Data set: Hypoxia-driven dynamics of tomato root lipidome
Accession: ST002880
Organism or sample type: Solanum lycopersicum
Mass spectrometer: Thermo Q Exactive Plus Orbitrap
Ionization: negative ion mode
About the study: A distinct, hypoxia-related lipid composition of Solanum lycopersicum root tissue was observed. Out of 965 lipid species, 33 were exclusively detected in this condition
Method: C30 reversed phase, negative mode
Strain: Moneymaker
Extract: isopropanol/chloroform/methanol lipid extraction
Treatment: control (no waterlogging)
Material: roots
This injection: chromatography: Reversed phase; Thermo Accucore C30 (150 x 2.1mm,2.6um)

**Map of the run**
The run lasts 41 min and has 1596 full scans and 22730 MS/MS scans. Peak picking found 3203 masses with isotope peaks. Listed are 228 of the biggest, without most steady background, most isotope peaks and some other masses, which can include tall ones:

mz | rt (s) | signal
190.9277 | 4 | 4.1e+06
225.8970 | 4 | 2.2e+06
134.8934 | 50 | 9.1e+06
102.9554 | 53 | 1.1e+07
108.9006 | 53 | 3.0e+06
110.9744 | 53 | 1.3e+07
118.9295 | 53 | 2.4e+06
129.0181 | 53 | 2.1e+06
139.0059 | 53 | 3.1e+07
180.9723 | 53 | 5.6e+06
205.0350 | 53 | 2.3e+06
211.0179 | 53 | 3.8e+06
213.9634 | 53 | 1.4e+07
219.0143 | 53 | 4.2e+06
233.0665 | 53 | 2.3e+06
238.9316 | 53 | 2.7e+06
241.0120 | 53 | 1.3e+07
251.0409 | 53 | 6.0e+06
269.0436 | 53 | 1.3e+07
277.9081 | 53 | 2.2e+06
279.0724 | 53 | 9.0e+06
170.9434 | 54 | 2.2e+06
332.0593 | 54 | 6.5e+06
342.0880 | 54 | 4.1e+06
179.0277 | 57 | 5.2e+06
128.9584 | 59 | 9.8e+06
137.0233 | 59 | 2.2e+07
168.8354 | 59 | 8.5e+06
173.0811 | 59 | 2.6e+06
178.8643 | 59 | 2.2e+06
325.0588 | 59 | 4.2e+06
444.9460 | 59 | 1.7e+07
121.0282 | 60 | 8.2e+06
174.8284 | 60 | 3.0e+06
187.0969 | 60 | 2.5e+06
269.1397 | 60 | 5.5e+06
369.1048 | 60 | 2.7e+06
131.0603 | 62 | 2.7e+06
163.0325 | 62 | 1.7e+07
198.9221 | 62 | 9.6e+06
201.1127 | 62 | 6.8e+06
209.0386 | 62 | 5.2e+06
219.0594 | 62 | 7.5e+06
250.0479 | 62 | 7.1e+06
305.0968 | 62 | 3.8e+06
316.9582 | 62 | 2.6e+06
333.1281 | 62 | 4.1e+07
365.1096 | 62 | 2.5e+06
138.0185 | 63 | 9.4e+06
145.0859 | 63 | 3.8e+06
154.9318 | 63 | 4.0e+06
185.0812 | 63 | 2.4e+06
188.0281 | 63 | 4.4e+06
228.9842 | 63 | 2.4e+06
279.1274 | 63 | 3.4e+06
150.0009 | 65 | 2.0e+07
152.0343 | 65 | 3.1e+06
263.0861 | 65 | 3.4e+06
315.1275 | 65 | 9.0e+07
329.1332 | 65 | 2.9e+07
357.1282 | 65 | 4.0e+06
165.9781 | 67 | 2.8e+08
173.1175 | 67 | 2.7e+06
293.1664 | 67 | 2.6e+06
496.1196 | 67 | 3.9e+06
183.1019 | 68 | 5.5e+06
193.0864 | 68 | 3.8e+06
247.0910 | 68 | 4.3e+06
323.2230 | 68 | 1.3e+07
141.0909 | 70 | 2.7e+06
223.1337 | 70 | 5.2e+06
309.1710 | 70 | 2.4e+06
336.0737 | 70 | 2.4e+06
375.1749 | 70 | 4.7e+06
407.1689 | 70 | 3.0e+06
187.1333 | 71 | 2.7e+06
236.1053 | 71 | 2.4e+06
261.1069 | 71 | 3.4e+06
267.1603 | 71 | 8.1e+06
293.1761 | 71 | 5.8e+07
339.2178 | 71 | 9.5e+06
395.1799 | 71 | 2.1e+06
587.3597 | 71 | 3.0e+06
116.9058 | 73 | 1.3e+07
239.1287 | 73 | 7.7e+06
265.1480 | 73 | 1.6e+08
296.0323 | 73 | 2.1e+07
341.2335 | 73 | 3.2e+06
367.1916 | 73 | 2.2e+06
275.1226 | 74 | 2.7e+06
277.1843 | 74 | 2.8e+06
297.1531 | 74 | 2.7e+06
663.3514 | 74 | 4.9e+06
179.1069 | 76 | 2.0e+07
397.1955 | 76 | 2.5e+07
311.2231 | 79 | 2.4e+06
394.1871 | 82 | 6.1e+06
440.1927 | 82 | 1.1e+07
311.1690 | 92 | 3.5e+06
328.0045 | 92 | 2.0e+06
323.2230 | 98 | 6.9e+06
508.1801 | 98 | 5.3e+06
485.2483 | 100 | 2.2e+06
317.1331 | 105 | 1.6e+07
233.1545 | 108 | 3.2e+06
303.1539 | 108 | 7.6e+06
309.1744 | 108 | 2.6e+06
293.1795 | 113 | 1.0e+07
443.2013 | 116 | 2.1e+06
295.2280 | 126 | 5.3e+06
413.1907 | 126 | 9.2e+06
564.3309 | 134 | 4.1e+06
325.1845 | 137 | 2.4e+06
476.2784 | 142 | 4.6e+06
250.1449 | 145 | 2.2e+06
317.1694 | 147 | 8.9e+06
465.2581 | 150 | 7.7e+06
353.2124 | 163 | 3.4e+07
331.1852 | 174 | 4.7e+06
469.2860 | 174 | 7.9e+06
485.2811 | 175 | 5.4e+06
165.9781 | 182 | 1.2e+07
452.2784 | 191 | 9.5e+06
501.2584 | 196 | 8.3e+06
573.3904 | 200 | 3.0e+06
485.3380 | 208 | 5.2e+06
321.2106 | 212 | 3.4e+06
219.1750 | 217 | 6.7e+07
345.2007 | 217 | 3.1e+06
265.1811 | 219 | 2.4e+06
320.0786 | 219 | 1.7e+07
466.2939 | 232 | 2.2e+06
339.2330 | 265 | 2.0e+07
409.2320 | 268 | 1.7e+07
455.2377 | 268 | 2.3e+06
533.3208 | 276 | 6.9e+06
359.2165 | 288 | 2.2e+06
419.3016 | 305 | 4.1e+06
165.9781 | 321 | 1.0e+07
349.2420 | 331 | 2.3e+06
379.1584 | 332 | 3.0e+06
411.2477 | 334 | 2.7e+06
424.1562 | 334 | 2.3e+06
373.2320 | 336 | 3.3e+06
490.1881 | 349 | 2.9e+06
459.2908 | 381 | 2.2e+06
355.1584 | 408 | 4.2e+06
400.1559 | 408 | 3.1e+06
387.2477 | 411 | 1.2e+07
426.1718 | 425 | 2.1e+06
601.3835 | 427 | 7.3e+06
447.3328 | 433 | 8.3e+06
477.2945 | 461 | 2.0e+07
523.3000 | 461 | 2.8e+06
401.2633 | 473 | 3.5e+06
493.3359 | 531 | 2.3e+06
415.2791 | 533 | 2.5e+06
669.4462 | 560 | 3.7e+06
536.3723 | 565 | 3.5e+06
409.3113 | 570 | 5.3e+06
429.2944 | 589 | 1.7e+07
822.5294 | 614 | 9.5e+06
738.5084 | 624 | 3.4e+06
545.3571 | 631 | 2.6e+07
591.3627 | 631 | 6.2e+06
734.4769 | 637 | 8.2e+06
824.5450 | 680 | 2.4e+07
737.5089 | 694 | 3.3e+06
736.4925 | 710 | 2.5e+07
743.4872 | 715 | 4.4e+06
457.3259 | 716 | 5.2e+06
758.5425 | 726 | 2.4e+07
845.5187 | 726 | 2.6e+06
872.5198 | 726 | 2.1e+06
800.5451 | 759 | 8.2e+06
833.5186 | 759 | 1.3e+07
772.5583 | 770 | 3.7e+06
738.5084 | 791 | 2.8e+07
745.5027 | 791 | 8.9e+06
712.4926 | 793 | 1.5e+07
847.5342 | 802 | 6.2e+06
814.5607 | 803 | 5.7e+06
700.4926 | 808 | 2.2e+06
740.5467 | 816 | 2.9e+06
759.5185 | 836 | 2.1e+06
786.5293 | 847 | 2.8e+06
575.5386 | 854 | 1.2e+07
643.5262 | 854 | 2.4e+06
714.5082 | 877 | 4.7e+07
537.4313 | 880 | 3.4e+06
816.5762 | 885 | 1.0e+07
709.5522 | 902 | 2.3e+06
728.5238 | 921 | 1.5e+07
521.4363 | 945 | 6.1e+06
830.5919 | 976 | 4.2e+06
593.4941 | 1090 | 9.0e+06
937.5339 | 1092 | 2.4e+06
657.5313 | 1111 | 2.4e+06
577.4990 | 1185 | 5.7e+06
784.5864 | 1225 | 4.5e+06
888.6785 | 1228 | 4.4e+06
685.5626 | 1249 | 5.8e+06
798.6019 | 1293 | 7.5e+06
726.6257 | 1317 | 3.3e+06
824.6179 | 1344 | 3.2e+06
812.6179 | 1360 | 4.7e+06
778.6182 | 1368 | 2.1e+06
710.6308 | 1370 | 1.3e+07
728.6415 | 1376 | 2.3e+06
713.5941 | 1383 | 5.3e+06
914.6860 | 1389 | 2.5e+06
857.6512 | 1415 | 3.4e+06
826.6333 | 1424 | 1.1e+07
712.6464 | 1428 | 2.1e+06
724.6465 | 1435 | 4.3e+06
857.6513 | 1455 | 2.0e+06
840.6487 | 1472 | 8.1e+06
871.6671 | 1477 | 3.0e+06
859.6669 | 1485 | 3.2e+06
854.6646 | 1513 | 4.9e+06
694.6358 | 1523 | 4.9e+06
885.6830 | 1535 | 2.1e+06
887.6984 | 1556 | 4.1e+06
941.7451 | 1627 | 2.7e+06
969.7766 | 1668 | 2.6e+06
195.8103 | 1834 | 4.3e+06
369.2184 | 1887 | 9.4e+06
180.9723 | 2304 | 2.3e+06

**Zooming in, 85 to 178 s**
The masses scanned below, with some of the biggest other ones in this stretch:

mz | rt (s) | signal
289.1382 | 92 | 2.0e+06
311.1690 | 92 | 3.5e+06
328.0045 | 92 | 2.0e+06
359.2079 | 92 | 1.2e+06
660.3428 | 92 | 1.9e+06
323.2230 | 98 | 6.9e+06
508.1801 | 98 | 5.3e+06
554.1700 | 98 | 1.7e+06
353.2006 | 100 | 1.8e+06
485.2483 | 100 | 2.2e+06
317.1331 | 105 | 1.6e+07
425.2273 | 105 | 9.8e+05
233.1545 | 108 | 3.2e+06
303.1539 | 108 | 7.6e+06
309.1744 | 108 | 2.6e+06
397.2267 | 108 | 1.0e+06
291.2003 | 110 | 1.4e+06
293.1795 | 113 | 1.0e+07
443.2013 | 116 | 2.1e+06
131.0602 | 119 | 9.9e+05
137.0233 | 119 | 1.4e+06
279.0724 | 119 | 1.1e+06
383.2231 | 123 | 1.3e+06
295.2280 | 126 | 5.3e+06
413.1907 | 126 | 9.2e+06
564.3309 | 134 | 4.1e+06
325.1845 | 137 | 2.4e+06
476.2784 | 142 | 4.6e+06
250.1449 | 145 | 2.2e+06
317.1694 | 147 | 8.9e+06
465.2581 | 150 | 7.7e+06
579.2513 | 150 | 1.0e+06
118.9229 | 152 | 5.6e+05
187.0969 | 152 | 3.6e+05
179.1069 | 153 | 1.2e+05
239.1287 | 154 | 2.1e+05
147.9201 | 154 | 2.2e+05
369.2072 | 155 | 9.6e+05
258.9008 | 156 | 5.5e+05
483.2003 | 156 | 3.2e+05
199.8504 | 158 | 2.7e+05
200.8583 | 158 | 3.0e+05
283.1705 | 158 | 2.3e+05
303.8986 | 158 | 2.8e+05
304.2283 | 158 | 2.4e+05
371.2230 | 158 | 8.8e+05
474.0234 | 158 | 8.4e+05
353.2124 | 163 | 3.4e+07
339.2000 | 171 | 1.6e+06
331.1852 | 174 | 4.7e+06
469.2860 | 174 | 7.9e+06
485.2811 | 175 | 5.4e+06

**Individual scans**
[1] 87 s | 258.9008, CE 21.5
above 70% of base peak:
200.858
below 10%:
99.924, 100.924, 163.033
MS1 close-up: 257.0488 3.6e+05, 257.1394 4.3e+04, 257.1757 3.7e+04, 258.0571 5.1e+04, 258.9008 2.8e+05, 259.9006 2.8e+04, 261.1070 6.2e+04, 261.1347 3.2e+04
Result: Reads as inorganic or metal-containing ion. A better scan would help confirm this.

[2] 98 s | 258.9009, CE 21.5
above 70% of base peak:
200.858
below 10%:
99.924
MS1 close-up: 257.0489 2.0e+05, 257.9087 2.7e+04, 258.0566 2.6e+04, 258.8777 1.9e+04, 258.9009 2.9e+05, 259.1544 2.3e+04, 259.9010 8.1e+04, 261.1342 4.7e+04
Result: Reads as inorganic or metal-containing ion. A better scan would help confirm this.

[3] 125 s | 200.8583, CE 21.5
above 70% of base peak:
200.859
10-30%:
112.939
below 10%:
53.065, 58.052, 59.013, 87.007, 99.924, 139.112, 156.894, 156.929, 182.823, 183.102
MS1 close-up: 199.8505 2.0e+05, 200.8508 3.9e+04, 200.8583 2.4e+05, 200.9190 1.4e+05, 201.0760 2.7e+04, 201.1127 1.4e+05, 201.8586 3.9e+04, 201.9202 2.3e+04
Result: Reads as inorganic or metal-containing ion. The spectrum may be mixed.

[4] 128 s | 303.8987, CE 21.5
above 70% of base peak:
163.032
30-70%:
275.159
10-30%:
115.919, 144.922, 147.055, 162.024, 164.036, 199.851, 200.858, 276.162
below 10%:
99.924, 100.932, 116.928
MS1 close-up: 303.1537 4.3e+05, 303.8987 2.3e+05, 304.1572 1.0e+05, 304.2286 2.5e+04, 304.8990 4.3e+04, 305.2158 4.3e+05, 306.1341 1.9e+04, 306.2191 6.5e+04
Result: Reads as inorganic or metal-containing ion. A better scan would help confirm this. The spectrum may be mixed.

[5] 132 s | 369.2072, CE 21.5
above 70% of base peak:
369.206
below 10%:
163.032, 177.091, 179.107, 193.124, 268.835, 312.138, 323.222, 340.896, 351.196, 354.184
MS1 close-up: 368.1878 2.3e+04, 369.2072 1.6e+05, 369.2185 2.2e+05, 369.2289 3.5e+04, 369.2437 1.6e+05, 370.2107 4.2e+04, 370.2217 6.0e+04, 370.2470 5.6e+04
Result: Losses from the precursor: H2O to 351.196. Ion C23H29O4-, likely [M-H]- of C23H30O4; structure open. The spectrum may be mixed.

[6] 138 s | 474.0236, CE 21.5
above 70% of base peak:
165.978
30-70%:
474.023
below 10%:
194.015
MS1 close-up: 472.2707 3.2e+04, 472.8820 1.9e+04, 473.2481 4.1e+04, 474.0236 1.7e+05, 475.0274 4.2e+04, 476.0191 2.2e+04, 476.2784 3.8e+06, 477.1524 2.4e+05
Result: Reads as inorganic or metal-containing ion.

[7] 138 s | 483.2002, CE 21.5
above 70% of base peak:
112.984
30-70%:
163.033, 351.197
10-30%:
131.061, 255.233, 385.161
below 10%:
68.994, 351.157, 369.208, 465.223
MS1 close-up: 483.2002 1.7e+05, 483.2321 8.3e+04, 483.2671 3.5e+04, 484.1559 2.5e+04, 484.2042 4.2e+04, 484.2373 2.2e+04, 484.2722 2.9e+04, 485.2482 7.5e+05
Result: Appears at about the same time as scan 5, and together they fit one molecule, C23H30O4, as [M-H]- there and [M+CF3COO]- here. The ion is then C25H30F3O6-.

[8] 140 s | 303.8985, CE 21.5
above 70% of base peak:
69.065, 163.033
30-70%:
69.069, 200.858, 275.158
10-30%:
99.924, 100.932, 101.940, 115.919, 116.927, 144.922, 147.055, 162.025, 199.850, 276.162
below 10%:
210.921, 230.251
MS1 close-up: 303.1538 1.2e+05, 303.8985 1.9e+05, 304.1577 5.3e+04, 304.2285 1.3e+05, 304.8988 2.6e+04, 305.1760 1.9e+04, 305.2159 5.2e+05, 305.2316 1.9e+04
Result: Reads as inorganic or metal-containing ion. A better scan would help confirm this. The spectrum may be mixed.

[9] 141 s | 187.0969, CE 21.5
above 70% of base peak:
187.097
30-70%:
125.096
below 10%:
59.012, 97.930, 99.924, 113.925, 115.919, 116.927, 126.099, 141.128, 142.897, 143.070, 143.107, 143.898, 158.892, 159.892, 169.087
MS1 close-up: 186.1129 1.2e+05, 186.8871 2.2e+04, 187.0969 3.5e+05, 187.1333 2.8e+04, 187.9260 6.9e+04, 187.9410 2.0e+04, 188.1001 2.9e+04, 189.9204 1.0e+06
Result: Ion formula probably C9H15O4-. This spectrum alone may not be enough to confirm it.

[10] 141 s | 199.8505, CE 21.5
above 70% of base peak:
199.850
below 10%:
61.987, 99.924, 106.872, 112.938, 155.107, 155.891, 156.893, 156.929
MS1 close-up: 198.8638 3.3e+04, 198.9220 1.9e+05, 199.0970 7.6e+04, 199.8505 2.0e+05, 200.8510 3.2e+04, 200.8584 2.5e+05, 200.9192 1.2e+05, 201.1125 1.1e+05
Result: Reads as inorganic or metal-containing ion.

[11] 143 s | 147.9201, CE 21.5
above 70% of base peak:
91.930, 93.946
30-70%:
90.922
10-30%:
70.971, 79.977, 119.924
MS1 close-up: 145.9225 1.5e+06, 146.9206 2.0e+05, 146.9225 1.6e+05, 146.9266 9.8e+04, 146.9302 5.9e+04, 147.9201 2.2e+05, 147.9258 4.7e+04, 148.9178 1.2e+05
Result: Reads as inorganic or metal-containing ion.

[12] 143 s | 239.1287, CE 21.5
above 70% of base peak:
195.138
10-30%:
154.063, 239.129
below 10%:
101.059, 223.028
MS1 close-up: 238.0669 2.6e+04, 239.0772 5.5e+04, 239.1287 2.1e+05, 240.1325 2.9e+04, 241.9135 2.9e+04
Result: Ion C13H19O4-, likely [M-H]- of C13H20O4; structure open.
Structure candidates for C13H20O4 [M-H]-, most likely first: CC(C)CC(=O)C1=C(O)C(CC(C)C)OC1=O: 0.07; CC(C)(C)C(=O)C1(O)OC(=O)C=C1C(C)(C)C (in silico): 0.07; something else: 0.86

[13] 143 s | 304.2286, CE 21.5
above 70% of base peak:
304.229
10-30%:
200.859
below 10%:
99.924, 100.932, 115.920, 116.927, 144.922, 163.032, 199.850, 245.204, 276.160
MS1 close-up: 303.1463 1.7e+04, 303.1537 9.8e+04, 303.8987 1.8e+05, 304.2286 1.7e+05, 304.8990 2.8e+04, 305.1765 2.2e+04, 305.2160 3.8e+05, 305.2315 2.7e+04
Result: Ion formula probably C19H30NO2-. This ion alone may not settle the call. The spectrum may be mixed.

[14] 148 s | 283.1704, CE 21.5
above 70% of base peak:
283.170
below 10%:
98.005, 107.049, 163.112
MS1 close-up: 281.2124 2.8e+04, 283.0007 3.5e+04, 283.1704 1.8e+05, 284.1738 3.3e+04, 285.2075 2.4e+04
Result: Ion formula probably C19H23O2-.

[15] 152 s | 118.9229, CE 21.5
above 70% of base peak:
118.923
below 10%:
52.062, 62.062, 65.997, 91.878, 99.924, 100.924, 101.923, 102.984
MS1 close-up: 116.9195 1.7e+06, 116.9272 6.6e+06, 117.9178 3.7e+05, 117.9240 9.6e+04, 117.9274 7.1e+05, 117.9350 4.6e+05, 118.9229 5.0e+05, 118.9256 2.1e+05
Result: Reads as inorganic or metal-containing ion.

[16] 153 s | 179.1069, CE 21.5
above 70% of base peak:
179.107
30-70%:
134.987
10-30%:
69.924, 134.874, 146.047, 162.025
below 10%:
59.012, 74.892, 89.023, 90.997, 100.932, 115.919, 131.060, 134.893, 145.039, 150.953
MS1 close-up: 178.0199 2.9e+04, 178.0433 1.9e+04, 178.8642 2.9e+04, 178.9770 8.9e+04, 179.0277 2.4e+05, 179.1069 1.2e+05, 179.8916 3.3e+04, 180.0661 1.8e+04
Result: Reads as inorganic or metal-containing ion. A better scan would help confirm this. The spectrum may be mixed.

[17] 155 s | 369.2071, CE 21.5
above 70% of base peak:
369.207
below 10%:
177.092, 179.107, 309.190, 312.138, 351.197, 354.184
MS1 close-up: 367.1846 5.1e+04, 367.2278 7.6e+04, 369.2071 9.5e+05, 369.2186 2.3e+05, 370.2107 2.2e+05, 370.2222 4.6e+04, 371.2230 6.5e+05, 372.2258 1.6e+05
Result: Ion formula probably C23H29O4-.

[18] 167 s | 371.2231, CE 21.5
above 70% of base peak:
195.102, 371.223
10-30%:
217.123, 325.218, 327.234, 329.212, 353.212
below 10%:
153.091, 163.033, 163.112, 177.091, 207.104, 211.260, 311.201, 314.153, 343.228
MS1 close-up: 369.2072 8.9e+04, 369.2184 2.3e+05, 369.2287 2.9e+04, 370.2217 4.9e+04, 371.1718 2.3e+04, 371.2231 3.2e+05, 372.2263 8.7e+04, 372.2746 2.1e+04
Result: Ion formula C23H31O4-; adduct and structure open.

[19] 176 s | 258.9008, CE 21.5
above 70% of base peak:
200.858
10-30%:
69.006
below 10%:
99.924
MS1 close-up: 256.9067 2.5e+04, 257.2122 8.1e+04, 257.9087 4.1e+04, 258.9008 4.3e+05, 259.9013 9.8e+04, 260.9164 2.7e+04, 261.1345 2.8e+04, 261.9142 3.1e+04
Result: Reads as inorganic or metal-containing ion. A better scan would help confirm this.

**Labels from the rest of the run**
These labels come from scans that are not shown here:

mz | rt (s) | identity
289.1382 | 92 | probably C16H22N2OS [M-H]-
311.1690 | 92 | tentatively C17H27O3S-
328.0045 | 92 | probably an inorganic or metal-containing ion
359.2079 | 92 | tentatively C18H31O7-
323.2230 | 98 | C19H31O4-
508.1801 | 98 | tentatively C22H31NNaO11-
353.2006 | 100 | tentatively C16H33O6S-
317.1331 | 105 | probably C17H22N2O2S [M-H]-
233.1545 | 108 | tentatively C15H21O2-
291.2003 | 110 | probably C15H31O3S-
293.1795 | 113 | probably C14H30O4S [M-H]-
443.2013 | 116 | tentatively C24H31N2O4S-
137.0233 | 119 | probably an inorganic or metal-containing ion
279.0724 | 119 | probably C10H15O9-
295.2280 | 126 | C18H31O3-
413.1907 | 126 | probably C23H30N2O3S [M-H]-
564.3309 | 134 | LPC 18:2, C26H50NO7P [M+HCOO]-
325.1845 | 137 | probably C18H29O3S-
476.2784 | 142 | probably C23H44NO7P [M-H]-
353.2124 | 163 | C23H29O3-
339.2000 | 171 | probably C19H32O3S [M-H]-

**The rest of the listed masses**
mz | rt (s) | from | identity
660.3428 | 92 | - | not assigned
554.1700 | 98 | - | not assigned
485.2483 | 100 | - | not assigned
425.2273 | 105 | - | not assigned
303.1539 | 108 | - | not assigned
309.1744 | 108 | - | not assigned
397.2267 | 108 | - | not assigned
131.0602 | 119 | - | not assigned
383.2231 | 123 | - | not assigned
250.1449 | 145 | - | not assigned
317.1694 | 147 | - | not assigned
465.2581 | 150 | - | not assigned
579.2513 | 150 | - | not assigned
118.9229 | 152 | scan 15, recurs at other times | probably an inorganic or metal-containing ion (perhaps background, or a peak's tail)
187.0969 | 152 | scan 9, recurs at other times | tentatively C9H15O4- (perhaps background, or a peak's tail)
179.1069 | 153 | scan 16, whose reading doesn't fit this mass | not assigned
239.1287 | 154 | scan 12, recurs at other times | probably C13H20O4 [M-H]- (perhaps background, or a peak's tail)
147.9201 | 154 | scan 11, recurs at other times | probably an inorganic or metal-containing ion (perhaps background, or a peak's tail)
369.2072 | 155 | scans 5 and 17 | probably C23H30O4 [M-H]- (the spectrum may be mixed)
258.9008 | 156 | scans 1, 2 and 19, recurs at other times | probably an inorganic or metal-containing ion (perhaps background, or a peak's tail)
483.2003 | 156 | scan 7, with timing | probably [M+CF3COO]- of the molecule that gives 369.2072 (C23H30O4)
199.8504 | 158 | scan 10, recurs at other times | probably an inorganic or metal-containing ion (perhaps background, or a peak's tail)
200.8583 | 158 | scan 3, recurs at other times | probably an inorganic or metal-containing ion (perhaps background, or a peak's tail)
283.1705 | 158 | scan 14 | tentatively C19H23O2-
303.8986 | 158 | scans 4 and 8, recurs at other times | probably an inorganic or metal-containing ion (perhaps background, or a peak's tail)
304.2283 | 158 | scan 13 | tentatively C19H30NO2- (the spectrum may be mixed)
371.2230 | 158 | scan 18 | C23H31O4-
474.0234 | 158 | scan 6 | probably an inorganic or metal-containing ion
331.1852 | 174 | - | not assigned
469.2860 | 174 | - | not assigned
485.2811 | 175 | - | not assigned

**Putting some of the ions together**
- At 155 s, 2 masses probably come from one molecule, C23H30O4: 369.2072 [M-H]- and 483.2003 [M+CF3COO]-.